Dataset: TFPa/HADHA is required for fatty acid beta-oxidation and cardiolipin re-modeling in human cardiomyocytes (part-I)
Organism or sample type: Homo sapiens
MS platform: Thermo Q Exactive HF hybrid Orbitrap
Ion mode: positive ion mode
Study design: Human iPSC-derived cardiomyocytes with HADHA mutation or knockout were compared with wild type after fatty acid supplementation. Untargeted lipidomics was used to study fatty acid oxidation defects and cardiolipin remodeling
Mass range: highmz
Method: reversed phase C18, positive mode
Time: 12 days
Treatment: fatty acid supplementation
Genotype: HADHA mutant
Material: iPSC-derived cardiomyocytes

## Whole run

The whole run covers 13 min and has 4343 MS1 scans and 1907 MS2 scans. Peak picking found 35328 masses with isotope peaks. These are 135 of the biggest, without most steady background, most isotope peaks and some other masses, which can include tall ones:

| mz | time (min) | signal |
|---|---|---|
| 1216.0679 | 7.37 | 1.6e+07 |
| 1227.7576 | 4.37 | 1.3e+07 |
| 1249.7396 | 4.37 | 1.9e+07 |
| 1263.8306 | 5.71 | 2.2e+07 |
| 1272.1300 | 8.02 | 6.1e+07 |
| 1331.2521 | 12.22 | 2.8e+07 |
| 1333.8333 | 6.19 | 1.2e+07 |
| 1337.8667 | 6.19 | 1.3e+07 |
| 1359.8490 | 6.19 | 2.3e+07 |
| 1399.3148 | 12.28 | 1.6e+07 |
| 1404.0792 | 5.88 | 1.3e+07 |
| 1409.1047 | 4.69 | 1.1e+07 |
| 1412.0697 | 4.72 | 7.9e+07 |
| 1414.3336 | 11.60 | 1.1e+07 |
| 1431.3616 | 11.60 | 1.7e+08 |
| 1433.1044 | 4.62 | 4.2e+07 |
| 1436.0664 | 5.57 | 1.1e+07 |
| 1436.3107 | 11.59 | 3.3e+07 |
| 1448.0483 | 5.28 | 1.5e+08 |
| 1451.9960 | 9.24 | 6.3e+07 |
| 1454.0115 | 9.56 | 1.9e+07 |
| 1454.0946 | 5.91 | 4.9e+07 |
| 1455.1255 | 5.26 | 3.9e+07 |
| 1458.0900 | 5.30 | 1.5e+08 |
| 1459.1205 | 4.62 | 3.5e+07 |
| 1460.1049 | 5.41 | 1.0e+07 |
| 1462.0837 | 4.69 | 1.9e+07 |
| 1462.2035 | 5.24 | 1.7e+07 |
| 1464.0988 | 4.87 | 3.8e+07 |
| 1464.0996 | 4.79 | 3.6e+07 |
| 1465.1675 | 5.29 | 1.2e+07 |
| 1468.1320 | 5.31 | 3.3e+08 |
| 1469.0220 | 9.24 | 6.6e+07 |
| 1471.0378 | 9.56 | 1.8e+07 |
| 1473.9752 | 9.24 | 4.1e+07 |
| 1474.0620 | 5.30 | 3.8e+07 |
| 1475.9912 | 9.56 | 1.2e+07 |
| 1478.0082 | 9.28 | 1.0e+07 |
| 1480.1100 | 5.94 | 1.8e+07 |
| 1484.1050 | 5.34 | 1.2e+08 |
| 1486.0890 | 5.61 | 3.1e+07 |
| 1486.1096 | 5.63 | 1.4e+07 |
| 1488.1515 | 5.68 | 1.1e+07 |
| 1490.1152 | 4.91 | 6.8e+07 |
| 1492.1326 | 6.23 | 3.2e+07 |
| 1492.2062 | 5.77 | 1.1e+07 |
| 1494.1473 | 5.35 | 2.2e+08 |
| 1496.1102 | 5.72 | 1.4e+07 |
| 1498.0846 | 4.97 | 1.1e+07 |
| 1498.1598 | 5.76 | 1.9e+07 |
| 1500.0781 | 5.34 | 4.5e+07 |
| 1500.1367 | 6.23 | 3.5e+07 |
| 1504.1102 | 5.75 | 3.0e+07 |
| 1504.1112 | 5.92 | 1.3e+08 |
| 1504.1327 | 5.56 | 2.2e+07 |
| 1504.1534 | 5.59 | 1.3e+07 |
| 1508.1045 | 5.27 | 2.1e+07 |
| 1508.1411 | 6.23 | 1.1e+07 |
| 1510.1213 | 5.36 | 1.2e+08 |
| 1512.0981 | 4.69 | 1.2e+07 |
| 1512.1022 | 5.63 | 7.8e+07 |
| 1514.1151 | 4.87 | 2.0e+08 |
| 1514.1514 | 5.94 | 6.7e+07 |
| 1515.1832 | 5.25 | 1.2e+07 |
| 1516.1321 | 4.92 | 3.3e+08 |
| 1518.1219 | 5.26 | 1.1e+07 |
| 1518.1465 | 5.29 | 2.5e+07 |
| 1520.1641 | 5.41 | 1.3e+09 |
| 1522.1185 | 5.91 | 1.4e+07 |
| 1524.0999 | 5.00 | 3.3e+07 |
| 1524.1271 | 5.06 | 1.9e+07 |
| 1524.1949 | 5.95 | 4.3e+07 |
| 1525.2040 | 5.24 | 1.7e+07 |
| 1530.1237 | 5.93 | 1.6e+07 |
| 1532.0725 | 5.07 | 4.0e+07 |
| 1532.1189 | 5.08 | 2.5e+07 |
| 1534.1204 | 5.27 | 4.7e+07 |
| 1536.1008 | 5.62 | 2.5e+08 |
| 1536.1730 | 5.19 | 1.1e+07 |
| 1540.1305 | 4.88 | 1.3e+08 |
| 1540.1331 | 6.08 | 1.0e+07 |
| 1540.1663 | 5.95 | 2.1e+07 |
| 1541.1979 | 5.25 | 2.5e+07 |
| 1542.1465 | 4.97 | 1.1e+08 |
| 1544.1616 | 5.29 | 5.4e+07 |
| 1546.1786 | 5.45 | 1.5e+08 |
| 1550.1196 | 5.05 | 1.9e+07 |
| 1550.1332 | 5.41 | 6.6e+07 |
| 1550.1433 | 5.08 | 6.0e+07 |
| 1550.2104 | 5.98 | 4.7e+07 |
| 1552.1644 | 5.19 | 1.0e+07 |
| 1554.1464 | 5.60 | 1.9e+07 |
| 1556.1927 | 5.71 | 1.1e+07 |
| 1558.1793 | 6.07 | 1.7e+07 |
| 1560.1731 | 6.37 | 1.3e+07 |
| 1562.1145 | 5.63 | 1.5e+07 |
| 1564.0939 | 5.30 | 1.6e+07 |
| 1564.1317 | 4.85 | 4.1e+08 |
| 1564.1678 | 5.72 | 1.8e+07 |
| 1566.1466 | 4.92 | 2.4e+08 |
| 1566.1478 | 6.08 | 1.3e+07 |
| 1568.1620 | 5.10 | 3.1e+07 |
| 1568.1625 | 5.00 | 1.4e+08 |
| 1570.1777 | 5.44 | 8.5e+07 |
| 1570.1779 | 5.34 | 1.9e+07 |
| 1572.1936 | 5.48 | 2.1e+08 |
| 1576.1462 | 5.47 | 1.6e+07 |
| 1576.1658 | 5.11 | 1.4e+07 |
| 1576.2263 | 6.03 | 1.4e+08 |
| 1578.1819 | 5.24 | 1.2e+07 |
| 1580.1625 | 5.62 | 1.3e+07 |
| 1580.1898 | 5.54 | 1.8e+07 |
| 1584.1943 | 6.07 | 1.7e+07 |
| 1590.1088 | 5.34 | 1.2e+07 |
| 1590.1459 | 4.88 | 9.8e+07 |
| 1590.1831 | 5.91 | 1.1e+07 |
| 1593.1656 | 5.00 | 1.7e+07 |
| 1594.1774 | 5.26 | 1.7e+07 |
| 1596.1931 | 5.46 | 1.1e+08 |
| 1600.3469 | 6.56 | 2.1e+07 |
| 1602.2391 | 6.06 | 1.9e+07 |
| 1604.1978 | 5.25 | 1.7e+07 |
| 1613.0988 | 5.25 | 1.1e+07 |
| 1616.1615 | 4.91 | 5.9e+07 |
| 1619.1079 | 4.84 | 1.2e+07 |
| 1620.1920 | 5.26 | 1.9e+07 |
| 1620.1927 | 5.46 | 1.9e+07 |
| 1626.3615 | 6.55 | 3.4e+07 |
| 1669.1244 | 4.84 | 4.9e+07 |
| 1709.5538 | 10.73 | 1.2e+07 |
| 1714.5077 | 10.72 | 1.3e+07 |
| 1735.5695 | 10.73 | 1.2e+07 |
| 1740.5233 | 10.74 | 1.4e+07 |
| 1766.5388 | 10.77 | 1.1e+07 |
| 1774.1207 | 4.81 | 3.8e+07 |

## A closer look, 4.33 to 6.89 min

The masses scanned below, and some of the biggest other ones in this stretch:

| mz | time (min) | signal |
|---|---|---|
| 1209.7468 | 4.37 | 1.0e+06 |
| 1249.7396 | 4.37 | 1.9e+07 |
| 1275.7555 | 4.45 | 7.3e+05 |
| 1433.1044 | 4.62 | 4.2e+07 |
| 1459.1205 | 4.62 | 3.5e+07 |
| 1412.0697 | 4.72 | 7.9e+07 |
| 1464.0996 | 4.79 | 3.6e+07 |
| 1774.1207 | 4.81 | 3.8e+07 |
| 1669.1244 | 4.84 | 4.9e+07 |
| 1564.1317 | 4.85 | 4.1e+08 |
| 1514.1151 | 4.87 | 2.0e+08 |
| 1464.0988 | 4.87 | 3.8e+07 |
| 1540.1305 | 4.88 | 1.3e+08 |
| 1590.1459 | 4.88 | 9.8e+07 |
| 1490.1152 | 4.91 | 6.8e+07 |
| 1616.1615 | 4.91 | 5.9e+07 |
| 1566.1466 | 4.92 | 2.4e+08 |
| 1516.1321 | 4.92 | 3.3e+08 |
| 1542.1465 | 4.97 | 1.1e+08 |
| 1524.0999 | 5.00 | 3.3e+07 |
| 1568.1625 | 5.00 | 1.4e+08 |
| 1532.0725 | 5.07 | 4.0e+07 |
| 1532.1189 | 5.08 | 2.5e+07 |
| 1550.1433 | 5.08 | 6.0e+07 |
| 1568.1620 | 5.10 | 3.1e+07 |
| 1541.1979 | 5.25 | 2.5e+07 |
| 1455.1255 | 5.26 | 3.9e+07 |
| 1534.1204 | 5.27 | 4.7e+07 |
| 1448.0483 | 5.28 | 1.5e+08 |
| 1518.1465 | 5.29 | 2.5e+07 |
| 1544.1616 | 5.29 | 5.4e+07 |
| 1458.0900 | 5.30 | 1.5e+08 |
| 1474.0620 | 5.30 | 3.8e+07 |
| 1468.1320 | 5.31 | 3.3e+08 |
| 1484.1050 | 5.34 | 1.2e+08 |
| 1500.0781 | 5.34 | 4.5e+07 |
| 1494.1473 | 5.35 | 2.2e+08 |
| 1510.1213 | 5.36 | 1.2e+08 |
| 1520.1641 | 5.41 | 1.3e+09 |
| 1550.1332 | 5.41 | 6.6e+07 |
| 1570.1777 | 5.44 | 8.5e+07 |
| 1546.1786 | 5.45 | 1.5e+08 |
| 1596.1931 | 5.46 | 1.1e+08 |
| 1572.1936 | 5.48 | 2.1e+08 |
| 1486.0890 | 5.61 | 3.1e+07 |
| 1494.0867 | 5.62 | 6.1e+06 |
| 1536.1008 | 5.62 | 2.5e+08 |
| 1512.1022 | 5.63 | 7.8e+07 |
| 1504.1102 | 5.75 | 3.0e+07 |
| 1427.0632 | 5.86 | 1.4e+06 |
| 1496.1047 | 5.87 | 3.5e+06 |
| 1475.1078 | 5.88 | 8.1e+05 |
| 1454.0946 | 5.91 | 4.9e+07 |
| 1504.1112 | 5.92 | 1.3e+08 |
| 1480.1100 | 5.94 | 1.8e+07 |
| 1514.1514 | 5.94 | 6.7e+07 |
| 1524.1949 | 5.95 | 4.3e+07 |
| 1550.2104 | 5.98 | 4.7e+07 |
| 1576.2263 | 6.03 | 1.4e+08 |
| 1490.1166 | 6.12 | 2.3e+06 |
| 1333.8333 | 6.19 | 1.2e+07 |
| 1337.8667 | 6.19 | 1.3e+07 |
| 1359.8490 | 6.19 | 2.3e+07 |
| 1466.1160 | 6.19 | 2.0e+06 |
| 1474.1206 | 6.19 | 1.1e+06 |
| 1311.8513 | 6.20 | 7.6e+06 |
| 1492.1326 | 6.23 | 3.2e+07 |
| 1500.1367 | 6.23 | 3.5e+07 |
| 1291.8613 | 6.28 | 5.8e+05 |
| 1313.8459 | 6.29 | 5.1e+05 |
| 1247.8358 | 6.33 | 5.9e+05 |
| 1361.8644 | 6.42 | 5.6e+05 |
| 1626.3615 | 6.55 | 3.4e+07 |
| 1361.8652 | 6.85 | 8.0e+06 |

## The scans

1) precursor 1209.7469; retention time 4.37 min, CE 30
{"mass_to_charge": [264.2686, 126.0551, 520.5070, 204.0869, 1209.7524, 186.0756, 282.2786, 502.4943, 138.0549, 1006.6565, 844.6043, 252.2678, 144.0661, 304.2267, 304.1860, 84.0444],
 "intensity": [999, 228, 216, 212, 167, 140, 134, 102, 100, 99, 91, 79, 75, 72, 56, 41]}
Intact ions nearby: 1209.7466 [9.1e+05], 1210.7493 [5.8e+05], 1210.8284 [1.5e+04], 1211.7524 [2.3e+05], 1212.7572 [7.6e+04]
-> Tentatively GA1 d18:1/16:0, CCCCCCCCCCCCCC=CC(O)C(COC1OC(CO)C(OC2OC(CO)C(OC3OC(CO)C(O)C(OC4OC(CO)C(O)C(O)C4O)C3NC(C)=O)C(O)C2O)C(O)C1O)NC(=O)CCCCCCCCCCCCCCC or a related isomer (C60H110N2O23, [M+H-H2O]+). Likely class: Sphingolipids.
Fragment ions: 84.0444 C4H6NO+; 126.0551 C6H8NO2+; 138.0549 C7H8NO2+; 144.0661 C6H10NO3+; 186.0756 C8H12NO4+; 204.0869 C8H14NO5+; 252.2678 C17H34N+; 264.2686 C18H34N+; 282.2786 C18H36NO+; 304.2267 C19H30NO2+; 1209.7524 precursor

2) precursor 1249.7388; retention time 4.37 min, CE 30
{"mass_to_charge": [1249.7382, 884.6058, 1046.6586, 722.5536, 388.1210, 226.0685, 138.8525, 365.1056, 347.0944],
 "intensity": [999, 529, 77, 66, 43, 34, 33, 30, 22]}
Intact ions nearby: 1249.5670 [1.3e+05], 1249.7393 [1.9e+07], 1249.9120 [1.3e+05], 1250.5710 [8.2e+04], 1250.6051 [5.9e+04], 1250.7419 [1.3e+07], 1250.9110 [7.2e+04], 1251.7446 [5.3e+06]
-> Tentatively CCCCCCCCCCCCCC=CC(O)C(COC1OC(CO)C(OC2OC(CO)C(OC3OC(CO)C(O)C(O)C3NC(C)=O)C(OC3OC(CO)C(O)C(O)C3O)C2O)C(O)C1O)NC(=O)CCCCCCCCCCCCCCC or a related isomer (C60H110N2O23, [M+Na]+). Likely class: Sphingolipids.
Fragment ions: 226.0685 C8H13NNaO5+; 388.1210 C14H23NNaO10+; 1046.6586 C52H97NNaO18+; 1249.7382 precursor

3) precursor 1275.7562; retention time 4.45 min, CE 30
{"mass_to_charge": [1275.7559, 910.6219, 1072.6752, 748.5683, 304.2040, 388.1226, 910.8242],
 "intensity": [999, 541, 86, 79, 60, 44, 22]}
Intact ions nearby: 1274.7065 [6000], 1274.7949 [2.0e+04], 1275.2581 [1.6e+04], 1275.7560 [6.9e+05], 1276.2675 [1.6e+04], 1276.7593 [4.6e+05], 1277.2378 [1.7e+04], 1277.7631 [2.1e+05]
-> C62H112N2NaO23+; most likely C62H112N2O23 as [M+Na]+. No structure assigned. Likely class: Sphingolipids.
Ranked candidates for C62H112N2O23 [M+Na]+: Gb4Cer d18:1/18:1, CCCCCCC=CCCCCCCCCCC(=O)NC(COC1OC(CO)C(OC2OC(CO)C(OC3OC(CO)C(O)C(OC4OC(CO)C(O)C(O)C4NC(C)=O)C3O)C(O)C2O)C(O)C1O)C(O)C=CCCCCCCCCCCCCC (0.08); iGb4Cer d18:1/18:1, CCCCCCCCC=CCCCCCCCC(=O)NC(COC1OC(CO)C(OC2OC(CO)C(O)C(OC3OC(CO)C(O)C(OC4OC(CO)C(O)C(O)C4NC(C)=O)C3O)C2O)C(O)C1O)C(O)C=CCCCCCCCCCCCCC (0.08); not listed (0.84)
Fragment ions: 304.2040 C20H27NNa+; 1072.6752 C54H99NNaO18+; 1275.7559 precursor

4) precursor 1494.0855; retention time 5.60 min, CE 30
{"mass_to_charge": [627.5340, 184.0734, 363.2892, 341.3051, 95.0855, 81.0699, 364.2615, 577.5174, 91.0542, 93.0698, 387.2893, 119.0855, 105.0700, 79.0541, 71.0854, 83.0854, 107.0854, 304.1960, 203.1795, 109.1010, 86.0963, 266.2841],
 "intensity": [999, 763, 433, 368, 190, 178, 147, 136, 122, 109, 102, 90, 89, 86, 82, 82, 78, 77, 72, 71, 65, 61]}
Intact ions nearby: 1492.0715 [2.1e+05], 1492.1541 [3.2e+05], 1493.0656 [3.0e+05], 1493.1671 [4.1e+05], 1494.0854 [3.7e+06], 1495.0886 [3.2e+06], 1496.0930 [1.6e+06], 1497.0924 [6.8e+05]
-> Small ions: 119.0855 C9H11+, 109.1010 C8H13+, 107.0854 C8H11+, 105.0700 C8H9+, 95.0855 C7H11+, 93.0698 C7H9+, 91.0542 C7H7+, 86.0963 C5H12N+, 83.0854 C6H11+, 81.0699 C6H9+, 79.0541 C6H7+, 71.0854 C5H11+.

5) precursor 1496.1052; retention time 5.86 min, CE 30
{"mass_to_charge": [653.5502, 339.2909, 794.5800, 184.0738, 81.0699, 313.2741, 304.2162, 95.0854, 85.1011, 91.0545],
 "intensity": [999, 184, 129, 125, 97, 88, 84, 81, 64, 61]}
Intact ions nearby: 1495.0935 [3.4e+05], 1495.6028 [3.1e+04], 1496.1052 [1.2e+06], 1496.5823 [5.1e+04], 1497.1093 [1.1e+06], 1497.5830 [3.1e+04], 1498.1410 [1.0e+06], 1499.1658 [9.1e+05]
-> Small ions: 95.0854 C7H11+, 91.0545 C7H7+, 85.1011 C6H13+, 81.0699 C6H9+.

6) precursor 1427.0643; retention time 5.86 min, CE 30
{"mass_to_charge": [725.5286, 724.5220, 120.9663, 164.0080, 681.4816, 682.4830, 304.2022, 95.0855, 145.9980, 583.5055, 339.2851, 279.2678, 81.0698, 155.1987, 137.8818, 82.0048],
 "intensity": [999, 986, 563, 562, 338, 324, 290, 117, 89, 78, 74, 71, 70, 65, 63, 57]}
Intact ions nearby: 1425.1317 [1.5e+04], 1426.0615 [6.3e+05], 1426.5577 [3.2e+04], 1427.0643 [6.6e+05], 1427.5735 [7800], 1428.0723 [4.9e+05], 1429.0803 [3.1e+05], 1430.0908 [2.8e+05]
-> Small ions: 95.0855 C7H11+, 81.0698 C6H9+.

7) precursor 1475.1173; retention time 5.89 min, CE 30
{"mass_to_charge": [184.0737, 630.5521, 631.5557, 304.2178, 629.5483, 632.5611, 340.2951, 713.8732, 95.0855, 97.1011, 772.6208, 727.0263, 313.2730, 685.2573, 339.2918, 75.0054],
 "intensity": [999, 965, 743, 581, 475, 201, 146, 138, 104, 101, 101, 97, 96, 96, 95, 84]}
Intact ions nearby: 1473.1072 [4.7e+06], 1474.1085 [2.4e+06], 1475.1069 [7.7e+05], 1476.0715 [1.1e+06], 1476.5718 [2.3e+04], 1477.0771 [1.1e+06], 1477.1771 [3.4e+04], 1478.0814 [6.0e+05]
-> Small ions: 97.1011 C7H13+, 95.0855 C7H11+.

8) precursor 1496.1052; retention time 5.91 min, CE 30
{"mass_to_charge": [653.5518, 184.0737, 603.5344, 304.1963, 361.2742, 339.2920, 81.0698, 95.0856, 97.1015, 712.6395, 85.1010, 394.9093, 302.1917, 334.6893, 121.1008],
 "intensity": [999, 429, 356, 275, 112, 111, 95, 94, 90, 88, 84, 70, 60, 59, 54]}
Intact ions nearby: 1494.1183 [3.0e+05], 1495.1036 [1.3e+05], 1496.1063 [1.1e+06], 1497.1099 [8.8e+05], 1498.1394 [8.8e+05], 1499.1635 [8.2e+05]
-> Small ions: 121.1008 C9H13+, 97.1015 C7H13+, 95.0856 C7H11+, 85.1010 C6H13+, 81.0698 C6H9+.

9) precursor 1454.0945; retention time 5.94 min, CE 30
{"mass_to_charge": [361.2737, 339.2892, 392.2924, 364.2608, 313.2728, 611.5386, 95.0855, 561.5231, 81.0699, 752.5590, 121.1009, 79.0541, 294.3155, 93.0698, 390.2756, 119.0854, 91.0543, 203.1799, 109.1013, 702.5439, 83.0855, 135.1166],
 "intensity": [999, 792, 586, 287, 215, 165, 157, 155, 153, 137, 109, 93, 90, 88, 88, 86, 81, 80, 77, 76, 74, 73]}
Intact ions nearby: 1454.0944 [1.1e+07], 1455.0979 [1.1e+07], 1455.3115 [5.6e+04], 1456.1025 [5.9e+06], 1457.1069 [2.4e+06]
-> Small ions: 135.1166 C10H15+, 121.1009 C9H13+, 119.0854 C9H11+, 109.1013 C8H13+, 95.0855 C7H11+, 93.0698 C7H9+, 91.0543 C7H7+, 83.0855 C6H11+, 81.0699 C6H9+, 79.0541 C6H7+.

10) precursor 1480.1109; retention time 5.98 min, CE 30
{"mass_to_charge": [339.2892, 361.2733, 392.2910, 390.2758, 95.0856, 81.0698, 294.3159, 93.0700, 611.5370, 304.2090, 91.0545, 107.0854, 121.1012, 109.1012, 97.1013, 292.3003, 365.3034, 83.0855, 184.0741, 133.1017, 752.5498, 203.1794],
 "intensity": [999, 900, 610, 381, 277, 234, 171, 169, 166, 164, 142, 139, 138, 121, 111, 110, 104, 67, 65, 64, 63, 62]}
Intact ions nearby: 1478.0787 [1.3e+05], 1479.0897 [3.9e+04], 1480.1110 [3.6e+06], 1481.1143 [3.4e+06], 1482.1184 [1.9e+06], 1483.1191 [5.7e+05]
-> Small ions: 133.1017 C10H13+, 121.1012 C9H13+, 109.1012 C8H13+, 107.0854 C8H11+, 97.1013 C7H13+, 95.0856 C7H11+, 93.0700 C7H9+, 91.0545 C7H7+, 83.0855 C6H11+, 81.0698 C6H9+.

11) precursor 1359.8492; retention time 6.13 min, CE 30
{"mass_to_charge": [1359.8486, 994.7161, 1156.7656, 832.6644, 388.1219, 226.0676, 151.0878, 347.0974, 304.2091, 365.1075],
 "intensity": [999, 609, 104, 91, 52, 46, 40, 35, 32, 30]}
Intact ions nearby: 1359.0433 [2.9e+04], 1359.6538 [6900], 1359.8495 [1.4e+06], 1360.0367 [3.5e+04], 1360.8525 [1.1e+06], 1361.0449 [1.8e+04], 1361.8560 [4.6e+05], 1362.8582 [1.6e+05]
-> Tentatively CCCCCCCCC=CCCCCCCCCCCCCCC(=O)NC(COC1OC(CO)C(OC2OC(CO)C(O)C(OC3OC(CO)C(O)C(OC4OC(CO)C(O)C(O)C4O)C3NC(C)=O)C2O)C(O)C1O)C(O)C=CCCCCCCCCCCCCC or a related isomer (C68H124N2O23, [M+Na]+). Likely class: Sphingolipids.
Fragment ions: 226.0676 C8H13NNaO5+; 347.0974 C14H19O10+; 1156.7656 C60H111NNaO18+; 1359.8486 precursor

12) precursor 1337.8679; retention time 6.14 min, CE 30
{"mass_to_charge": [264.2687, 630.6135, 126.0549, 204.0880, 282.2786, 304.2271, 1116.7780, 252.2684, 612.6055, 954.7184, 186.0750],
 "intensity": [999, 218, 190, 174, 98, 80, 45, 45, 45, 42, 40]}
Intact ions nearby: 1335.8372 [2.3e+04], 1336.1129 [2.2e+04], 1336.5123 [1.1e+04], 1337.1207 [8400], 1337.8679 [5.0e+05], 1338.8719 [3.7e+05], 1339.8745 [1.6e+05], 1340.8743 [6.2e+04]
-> Elutes with scan 11, and the two masses fit one molecule, C68H124N2O23, as [M+Na]+ there and [M+H]+ here. The ion is then C68H125N2O23+.
Ranked candidates for C68H124N2O23 [M+H]+: Gb4Cer d18:1/24:1, CCCCCCCCC=CCCCCCCCCCCCCCC(=O)NC(COC1OC(CO)C(OC2OC(CO)C(OC3OC(CO)C(O)C(OC4OC(CO)C(O)C(O)C4NC(C)=O)C3O)C(O)C2O)C(O)C1O)C(O)C=CCCCCCCCCCCCCC (0.11); GA1 d18:1/24:1, CCCCCCCCC=CCCCCCCCCCCCCCC(=O)NC(COC1OC(CO)C(OC2OC(CO)C(OC3OC(CO)C(O)C(OC4OC(CO)C(O)C(O)C4O)C3NC(C)=O)C(O)C2O)C(O)C1O)C(O)C=CCCCCCCCCCCCCC (0.03); not listed (0.86)
Fragment ions: 126.0549 C6H8NO2+; 252.2684 C17H34N+; 264.2687 C18H34N+; 282.2786 C18H36NO+; 304.2271 C19H30NO2+; 1116.7780 C60H110NO17+

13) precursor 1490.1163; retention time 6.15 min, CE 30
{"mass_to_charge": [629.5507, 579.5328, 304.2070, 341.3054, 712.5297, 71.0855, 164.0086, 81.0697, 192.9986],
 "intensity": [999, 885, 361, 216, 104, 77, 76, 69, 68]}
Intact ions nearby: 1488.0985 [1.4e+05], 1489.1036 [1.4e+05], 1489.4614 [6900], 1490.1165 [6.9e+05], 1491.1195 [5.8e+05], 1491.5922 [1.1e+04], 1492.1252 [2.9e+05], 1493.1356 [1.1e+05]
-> Small ions: 81.0697 C6H9+, 71.0855 C5H11+.

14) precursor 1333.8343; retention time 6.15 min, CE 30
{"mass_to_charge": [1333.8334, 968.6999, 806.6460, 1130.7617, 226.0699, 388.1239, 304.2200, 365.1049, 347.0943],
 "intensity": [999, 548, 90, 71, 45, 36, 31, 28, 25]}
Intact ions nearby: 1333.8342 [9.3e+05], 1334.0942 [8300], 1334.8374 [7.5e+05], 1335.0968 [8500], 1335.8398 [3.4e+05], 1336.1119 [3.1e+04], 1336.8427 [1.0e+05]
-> Tentatively CCCCCCCCCCCCCC=CC(O)C(COC1OC(CO)C(OC2OC(CO)C(O)C(OC3OC(CO)C(O)C(OC4OC(CO)C(O)C(O)C4O)C3NC(C)=O)C2O)C(O)C1O)NC(=O)CCCCCCCCCCCCCCCCCCCCC or a related isomer (C66H122N2O23, [M+Na]+). Likely class: Sphingolipids.
Fragment ions: 226.0699 C10H12NO5+; 388.1239 C16H22NO10+; 1333.8334 precursor

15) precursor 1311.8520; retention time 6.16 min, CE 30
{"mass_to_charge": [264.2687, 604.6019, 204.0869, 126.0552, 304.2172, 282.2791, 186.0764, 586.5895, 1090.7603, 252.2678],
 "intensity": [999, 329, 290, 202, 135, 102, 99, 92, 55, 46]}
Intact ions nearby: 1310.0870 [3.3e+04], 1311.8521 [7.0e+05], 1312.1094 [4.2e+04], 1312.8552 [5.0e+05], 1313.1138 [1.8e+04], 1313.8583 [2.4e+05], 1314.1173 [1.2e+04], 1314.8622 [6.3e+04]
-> Elutes with scan 14, and together they fit one molecule, C66H122N2O23, as [M+Na]+ there and [M+H]+ here. Tentatively GA1 d18:1/22:0, CCCCCCCCCCCCCC=CC(O)C(COC1OC(CO)C(OC2OC(CO)C(OC3OC(CO)C(O)C(OC4OC(CO)C(O)C(O)C4O)C3NC(C)=O)C(O)C2O)C(O)C1O)NC(=O)CCCCCCCCCCCCCCCCCCCCC or a related isomer (C66H122N2O23, [M+H]+). Likely class: Sphingolipids.
Fragment ions: 126.0552 C6H8NO2+; 186.0764 C8H12NO4+; 204.0869 C8H14NO5+; 252.2678 C17H34N+; 264.2687 C18H34N+; 282.2791 C18H36NO+; 304.2172 C23H28+•; 1090.7603 C58H108NO17+

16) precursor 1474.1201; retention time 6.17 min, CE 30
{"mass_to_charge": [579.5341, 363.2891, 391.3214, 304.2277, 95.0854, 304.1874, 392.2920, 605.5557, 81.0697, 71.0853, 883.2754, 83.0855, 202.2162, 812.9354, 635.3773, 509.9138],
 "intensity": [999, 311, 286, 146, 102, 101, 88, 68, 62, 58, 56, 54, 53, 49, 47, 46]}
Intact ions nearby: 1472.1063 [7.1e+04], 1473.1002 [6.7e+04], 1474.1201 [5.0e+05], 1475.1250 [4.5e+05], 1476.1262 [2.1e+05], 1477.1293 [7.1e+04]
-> Small ions: 95.0854 C7H11+, 83.0855 C6H11+, 81.0697 C6H9+, 71.0853 C5H11+.

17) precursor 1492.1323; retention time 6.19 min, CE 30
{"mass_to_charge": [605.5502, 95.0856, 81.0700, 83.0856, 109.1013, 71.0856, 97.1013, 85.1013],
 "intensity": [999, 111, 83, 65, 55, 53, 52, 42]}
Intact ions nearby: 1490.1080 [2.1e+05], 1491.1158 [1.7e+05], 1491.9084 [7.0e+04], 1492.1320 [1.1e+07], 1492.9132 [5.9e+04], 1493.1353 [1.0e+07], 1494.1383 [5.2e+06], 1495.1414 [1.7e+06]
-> Small ions: 109.1013 C8H13+, 97.1013 C7H13+, 95.0856 C7H11+, 83.0856 C6H11+, 81.0700 C6H9+, 71.0856 C5H11+.

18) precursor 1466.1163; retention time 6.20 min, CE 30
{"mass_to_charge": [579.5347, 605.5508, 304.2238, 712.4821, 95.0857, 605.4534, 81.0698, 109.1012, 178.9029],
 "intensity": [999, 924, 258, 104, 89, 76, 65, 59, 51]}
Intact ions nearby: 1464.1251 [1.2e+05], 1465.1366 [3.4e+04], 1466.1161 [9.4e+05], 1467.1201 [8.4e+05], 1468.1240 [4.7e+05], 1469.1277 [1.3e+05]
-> Small ions: 109.1012 C8H13+, 95.0857 C7H11+, 81.0698 C6H9+.

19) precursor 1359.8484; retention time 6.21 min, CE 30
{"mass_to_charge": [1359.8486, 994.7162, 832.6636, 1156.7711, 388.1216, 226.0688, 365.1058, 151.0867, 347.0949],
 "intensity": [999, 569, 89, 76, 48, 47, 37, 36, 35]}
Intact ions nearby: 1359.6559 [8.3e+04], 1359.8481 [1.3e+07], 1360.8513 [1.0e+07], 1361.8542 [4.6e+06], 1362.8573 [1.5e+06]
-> Tentatively CCCCCCCCC=CCCCCCCCCCCCCCC(=O)NC(COC1OC(CO)C(OC2OC(CO)C(O)C(OC3OC(CO)C(O)C(OC4OC(CO)C(O)C(O)C4O)C3NC(C)=O)C2O)C(O)C1O)C(O)C=CCCCCCCCCCCCCC or a related isomer (C68H124N2O23, [M+Na]+). Likely class: Sphingolipids.
Fragment ions: 151.0867 C8H11N2O+; 226.0688 C8H13NNaO5+; 347.0949 C12H20NaO10+; 388.1216 C14H23NNaO10+; 1359.8486 precursor

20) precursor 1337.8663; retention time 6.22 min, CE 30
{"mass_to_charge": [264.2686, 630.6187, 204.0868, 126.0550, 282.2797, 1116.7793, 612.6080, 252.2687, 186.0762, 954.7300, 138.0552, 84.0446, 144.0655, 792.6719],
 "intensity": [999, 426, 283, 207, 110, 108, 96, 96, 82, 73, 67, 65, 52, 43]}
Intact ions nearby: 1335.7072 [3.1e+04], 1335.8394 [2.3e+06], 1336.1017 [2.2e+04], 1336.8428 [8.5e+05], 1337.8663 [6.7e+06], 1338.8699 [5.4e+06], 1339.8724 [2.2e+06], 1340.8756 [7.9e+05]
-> Appears at about the same time as scan 11, and the two masses fit one molecule, C68H124N2O23, as [M+Na]+ there and [M+H]+ here. So this ion is probably C68H125N2O23+.
Ranked candidates for C68H124N2O23 [M+H]+: Gb4Cer d18:1/24:1, CCCCCCCCC=CCCCCCCCCCCCCCC(=O)NC(COC1OC(CO)C(OC2OC(CO)C(OC3OC(CO)C(O)C(OC4OC(CO)C(O)C(O)C4NC(C)=O)C3O)C(O)C2O)C(O)C1O)C(O)C=CCCCCCCCCCCCCC (0.11); GA1 d18:1/24:1, CCCCCCCCC=CCCCCCCCCCCCCCC(=O)NC(COC1OC(CO)C(OC2OC(CO)C(OC3OC(CO)C(O)C(OC4OC(CO)C(O)C(O)C4O)C3NC(C)=O)C(O)C2O)C(O)C1O)C(O)C=CCCCCCCCCCCCCC (0.03); not listed (0.86)
Fragment ions: 84.0446 C4H6NO+; 126.0550 C6H8NO2+; 138.0552 C7H8NO2+; 144.0655 C6H10NO3+; 186.0762 C8H12NO4+; 204.0868 C8H14NO5+; 252.2687 C17H34N+; 264.2686 C18H34N+; 282.2797 C18H36NO+; 1116.7793 C60H110NO17+

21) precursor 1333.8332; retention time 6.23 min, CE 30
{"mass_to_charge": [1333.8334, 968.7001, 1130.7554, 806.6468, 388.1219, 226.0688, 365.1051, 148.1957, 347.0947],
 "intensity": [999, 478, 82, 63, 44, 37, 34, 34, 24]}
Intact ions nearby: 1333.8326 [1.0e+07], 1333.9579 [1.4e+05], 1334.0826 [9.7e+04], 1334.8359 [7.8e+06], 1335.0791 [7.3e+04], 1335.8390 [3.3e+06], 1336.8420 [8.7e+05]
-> Tentatively CCCCCCCCCCCCCC=CC(O)C(COC1OC(CO)C(OC2OC(CO)C(O)C(OC3OC(CO)C(O)C(OC4OC(CO)C(O)C(O)C4O)C3NC(C)=O)C2O)C(O)C1O)NC(=O)CCCCCCCCCCCCCCCCCCCCC or a related isomer (C66H122N2O23, [M+Na]+). Likely class: Sphingolipids.
Fragment ions: 226.0688 C8H13NNaO5+; 1333.8334 precursor

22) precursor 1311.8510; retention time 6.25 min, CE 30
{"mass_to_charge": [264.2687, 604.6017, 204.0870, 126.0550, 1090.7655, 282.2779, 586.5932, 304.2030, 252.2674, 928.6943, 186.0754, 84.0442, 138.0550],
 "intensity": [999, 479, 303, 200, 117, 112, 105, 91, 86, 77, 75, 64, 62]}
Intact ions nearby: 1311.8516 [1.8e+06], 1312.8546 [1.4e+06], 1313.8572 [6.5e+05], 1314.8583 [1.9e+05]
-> Appears at about the same time as scan 14, and the two masses fit one molecule, C66H122N2O23, as [M+Na]+ there and [M+H]+ here. Tentatively GA1 d18:1/22:0, CCCCCCCCCCCCCC=CC(O)C(COC1OC(CO)C(OC2OC(CO)C(OC3OC(CO)C(O)C(OC4OC(CO)C(O)C(O)C4O)C3NC(C)=O)C(O)C2O)C(O)C1O)NC(=O)CCCCCCCCCCCCCCCCCCCCC or a related isomer (C66H122N2O23, [M+H]+). Likely class: Sphingolipids.
Fragment ions: 84.0442 C4H6NO+; 126.0550 C6H8NO2+; 138.0550 C7H8NO2+; 186.0754 C8H12NO4+; 204.0870 C8H14NO5+; 252.2674 C17H34N+; 264.2687 C18H34N+; 282.2779 C18H36NO+; 928.6943 C48H98NO15+; 1090.7655 C58H108NO17+

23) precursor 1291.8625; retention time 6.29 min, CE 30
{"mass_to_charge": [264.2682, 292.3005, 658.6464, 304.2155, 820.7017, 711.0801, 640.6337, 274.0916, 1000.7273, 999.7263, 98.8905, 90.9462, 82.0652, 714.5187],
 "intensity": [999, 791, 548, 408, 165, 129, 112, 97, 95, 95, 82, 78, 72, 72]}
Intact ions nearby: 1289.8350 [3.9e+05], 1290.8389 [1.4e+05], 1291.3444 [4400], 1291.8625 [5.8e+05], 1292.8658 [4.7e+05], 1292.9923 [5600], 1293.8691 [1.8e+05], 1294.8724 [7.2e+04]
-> Tentatively GM3 d18:1/26:1, CCCCCCCCC=CCCCCCCCCCCCCCCCC(=O)NC(COC1OC(CO)C(OC2OC(CO)C(O)C(OC3(C(=O)O)CC(O)C(NC(C)=O)C(C(O)C(O)CO)O3)C2O)C(O)C1O)C(O)C=CCCCCCCCCCCCCC or a related isomer (C67H122N2O21, [M+H]+). Likely class: Sphingolipids.
Fragment ions: 82.0652 C5H8N+; 264.2682 C18H34N+; 274.0916 C11H16NO7+; 292.3005 C20H38N+; 304.2155 C18H28N2O2+•; 820.7017 C50H94NO7+; 999.7263 C51H103N2O16+; 1000.7273 C55H102NO14+

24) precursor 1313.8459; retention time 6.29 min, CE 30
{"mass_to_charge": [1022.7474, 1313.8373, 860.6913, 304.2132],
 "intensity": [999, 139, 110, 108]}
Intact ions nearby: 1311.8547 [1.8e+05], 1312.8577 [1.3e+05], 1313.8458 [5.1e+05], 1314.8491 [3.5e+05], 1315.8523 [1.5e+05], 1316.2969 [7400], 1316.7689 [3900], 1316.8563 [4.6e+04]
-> Tentatively GM3 d18:1/26:1, CCCCCCCCC=CCCCCCCCCCCCCCCCC(=O)NC(COC1OC(CO)C(OC2OC(CO)C(O)C(OC3(C(=O)O)CC(O)C(NC(C)=O)C(C(O)C(O)CO)O3)C2O)C(O)C1O)C(O)C=CCCCCCCCCCCCCC or a related isomer (C67H122N2O21, [M+Na]+). Likely class: Sphingolipids. Another ion of the same compound would help confirm this.
Fragment ions: 304.2132 C15H30NO5+; 860.6913 C50H95NNaO8+; 1313.8373 precursor

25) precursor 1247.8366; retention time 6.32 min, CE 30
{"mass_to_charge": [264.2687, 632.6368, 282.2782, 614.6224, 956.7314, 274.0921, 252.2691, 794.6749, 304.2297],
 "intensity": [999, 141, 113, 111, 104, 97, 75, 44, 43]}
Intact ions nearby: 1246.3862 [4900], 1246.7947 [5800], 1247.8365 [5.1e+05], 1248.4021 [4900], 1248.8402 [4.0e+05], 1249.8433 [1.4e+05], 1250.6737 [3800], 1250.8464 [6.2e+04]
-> Tentatively GM3 d18:1/24:0, CCCCCCCCCCCCCC=CC(O)C(COC1OC(CO)C(OC2OC(CO)C(O)C(OC3(C(=O)O)CC(O)C(NC(C)=O)C(C(O)C(O)CO)O3)C2O)C(O)C1O)NC(=O)CCCCCCCCCCCCCCCCCCCCCCC or a related isomer (C65H120N2O21, [M+H-H2O]+). Likely class: Sphingolipids.
Fragment ions: 252.2691 C17H34N+; 264.2687 C18H34N+; 274.0921 C11H16NO7+; 282.2782 C18H36NO+

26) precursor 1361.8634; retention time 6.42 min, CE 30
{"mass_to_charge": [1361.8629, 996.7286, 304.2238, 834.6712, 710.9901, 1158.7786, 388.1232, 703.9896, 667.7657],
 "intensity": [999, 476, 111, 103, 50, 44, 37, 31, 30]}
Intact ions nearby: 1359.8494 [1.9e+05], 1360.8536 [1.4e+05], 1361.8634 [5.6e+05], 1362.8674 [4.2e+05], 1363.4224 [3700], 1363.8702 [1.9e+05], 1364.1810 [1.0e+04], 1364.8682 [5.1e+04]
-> C68H126N2NaO23+; most likely C68H126N2O23 as [M+Na]+. No structure assigned.
Ranked candidates for C68H126N2O23 [M+Na]+: iGb4Cer d18:1/24:0, CCCCCCCCCCCCCC=CC(O)C(COC1OC(CO)C(OC2OC(CO)C(O)C(OC3OC(CO)C(O)C(OC4OC(CO)C(O)C(O)C4NC(C)=O)C3O)C2O)C(O)C1O)NC(=O)CCCCCCCCCCCCCCCCCCCCCCC (0.05); Gb4Cer d18:1/24:0, CCCCCCCCCCCCCC=CC(O)C(COC1OC(CO)C(OC2OC(CO)C(OC3OC(CO)C(O)C(OC4OC(CO)C(O)C(O)C4NC(C)=O)C3O)C(O)C2O)C(O)C1O)NC(=O)CCCCCCCCCCCCCCCCCCCCCCC (0.05); not listed (0.90)
Fragment ions: 304.2238 C17H31NNaO2+; 388.1232 C16H22NO10+; 996.7286 C54H103NNaO13+; 1361.8629 precursor

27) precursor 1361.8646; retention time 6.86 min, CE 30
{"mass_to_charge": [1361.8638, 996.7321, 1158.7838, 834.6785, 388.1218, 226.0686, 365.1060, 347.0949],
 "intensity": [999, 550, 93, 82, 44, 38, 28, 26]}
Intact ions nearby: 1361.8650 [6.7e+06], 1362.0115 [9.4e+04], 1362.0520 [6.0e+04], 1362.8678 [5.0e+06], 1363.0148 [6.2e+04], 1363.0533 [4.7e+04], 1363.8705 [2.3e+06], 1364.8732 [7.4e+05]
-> C68H126N2NaO23+; most likely C68H126N2O23 as [M+Na]+. No structure assigned.
Ranked candidates for C68H126N2O23 [M+Na]+: iGb4Cer d18:1/24:0, CCCCCCCCCCCCCC=CC(O)C(COC1OC(CO)C(OC2OC(CO)C(O)C(OC3OC(CO)C(O)C(OC4OC(CO)C(O)C(O)C4NC(C)=O)C3O)C2O)C(O)C1O)NC(=O)CCCCCCCCCCCCCCCCCCCCCCC (0.05); Gb4Cer d18:1/24:0, CCCCCCCCCCCCCC=CC(O)C(COC1OC(CO)C(OC2OC(CO)C(OC3OC(CO)C(O)C(OC4OC(CO)C(O)C(O)C4NC(C)=O)C3O)C(O)C2O)C(O)C1O)NC(=O)CCCCCCCCCCCCCCCCCCCCCCC (0.05); not listed (0.90)
Fragment ions: 226.0686 C8H13NNaO5+; 347.0949 C12H20NaO10+; 1158.7838 C60H113NNaO18+; 1361.8638 precursor

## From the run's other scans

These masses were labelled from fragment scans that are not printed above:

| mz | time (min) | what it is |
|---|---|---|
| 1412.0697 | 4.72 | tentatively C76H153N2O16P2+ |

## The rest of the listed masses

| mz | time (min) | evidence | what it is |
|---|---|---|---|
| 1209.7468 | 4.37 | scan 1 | tentatively GA1 d18:1/16:0 or an isomer, C60H110N2O23 [M+H-H2O]+ |
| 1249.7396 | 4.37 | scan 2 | tentatively CCCCCCCCCCCCCC=CC(O)C(COC1OC(CO)C(OC2OC(CO)C(OC3OC(CO)C(O)C(O)C3NC(C)=O)C(OC3OC(CO)C(O)C(O)C3O)C2O)C(O)C1O)NC(=O)CCCCCCCCCCCCCCC or an isomer, C60H110N2O23 [M+Na]+ |
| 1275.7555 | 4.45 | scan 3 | probably C62H112N2O23 [M+Na]+ |
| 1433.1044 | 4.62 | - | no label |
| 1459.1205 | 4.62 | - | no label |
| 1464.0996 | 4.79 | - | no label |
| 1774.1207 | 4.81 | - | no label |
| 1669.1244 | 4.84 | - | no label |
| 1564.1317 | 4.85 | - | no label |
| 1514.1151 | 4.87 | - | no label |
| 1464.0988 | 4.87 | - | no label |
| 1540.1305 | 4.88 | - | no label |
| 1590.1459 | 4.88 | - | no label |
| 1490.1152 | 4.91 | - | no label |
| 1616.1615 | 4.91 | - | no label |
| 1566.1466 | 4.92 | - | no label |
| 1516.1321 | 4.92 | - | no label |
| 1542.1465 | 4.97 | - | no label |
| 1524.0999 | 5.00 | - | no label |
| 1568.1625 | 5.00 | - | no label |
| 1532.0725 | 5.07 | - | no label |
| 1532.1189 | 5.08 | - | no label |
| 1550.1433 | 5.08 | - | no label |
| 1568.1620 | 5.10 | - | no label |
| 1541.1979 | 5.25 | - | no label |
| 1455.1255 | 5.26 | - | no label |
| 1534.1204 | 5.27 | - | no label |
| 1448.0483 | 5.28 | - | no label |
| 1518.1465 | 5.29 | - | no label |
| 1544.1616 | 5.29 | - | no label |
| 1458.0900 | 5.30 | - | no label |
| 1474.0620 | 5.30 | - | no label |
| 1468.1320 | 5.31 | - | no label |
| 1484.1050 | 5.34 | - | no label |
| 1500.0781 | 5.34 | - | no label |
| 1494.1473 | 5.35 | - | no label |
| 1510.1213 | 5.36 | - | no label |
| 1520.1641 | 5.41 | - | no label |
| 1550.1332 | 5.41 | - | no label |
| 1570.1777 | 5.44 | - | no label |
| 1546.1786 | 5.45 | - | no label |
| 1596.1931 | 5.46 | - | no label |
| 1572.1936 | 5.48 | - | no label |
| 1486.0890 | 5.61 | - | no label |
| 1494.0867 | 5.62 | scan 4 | no label |
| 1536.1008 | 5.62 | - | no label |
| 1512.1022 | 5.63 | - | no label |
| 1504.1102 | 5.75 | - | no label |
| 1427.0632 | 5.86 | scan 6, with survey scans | probably an isotope peak of 1426.0607 |
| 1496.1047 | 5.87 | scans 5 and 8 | no label |
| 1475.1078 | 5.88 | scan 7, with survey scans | probably an isotope peak of 1472.1050 |
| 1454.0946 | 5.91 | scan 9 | no label |
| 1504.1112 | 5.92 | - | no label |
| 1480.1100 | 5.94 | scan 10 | no label |
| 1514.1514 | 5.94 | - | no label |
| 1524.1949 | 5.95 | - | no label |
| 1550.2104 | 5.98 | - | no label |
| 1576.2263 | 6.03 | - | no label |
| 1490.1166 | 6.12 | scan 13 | no label |
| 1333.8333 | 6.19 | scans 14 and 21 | tentatively CCCCCCCCCCCCCC=CC(O)C(COC1OC(CO)C(OC2OC(CO)C(O)C(OC3OC(CO)C(O)C(OC4OC(CO)C(O)C(O)C4O)C3NC(C)=O)C2O)C(O)C1O)NC(=O)CCCCCCCCCCCCCCCCCCCCC or an isomer, C66H122N2O23 [M+Na]+ |
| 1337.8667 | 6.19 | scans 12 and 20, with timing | probably [M+H]+ of the molecule that gives 1359.8490 (C68H124N2O23) |
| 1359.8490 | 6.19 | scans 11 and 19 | tentatively CCCCCCCCC=CCCCCCCCCCCCCCC(=O)NC(COC1OC(CO)C(OC2OC(CO)C(O)C(OC3OC(CO)C(O)C(OC4OC(CO)C(O)C(O)C4O)C3NC(C)=O)C2O)C(O)C1O)C(O)C=CCCCCCCCCCCCCC or an isomer, C68H124N2O23 [M+Na]+ |
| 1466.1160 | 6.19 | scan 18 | no label |
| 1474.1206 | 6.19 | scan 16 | no label |
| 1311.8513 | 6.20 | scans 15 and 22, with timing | probably [M+H]+ of the molecule that gives 1333.8333 (C66H122N2O23) |
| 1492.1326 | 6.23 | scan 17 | no label |
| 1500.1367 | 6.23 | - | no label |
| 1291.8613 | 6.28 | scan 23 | tentatively GM3 d18:1/26:1 or an isomer, C67H122N2O21 [M+H]+ |
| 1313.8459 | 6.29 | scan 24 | tentatively GM3 d18:1/26:1 or an isomer, C67H122N2O21 [M+Na]+ |
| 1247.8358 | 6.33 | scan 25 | tentatively GM3 d18:1/24:0 or an isomer, C65H120N2O21 [M+H-H2O]+ |
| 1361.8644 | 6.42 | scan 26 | probably C68H126N2O23 [M+Na]+ |
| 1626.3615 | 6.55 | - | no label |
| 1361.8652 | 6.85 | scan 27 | probably C68H126N2O23 [M+Na]+ |

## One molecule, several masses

- At 6.19 min, 2 masses probably come from one molecule, tentatively CCCCCCCCC=CCCCCCCCCCCCCCC(=O)NC(COC1OC(CO)C(OC2OC(CO)C(O)C(OC3OC(CO)C(O)C(OC4OC(CO)C(O)C(O)C4O)C3NC(C)=O)C2O)C(O)C1O)C(O)C=CCCCCCCCCCCCCC or an isomer (C68H124N2O23): 1359.8490 [M+Na]+ and 1337.8667 [M+H]+.
- At 6.19 min, 2 masses probably come from one molecule, tentatively CCCCCCCCCCCCCC=CC(O)C(COC1OC(CO)C(OC2OC(CO)C(O)C(OC3OC(CO)C(O)C(OC4OC(CO)C(O)C(O)C4O)C3NC(C)=O)C2O)C(O)C1O)NC(=O)CCCCCCCCCCCCCCCCCCCCC or an isomer (C66H122N2O23): 1333.8333 [M+Na]+ and 1311.8513 [M+H]+.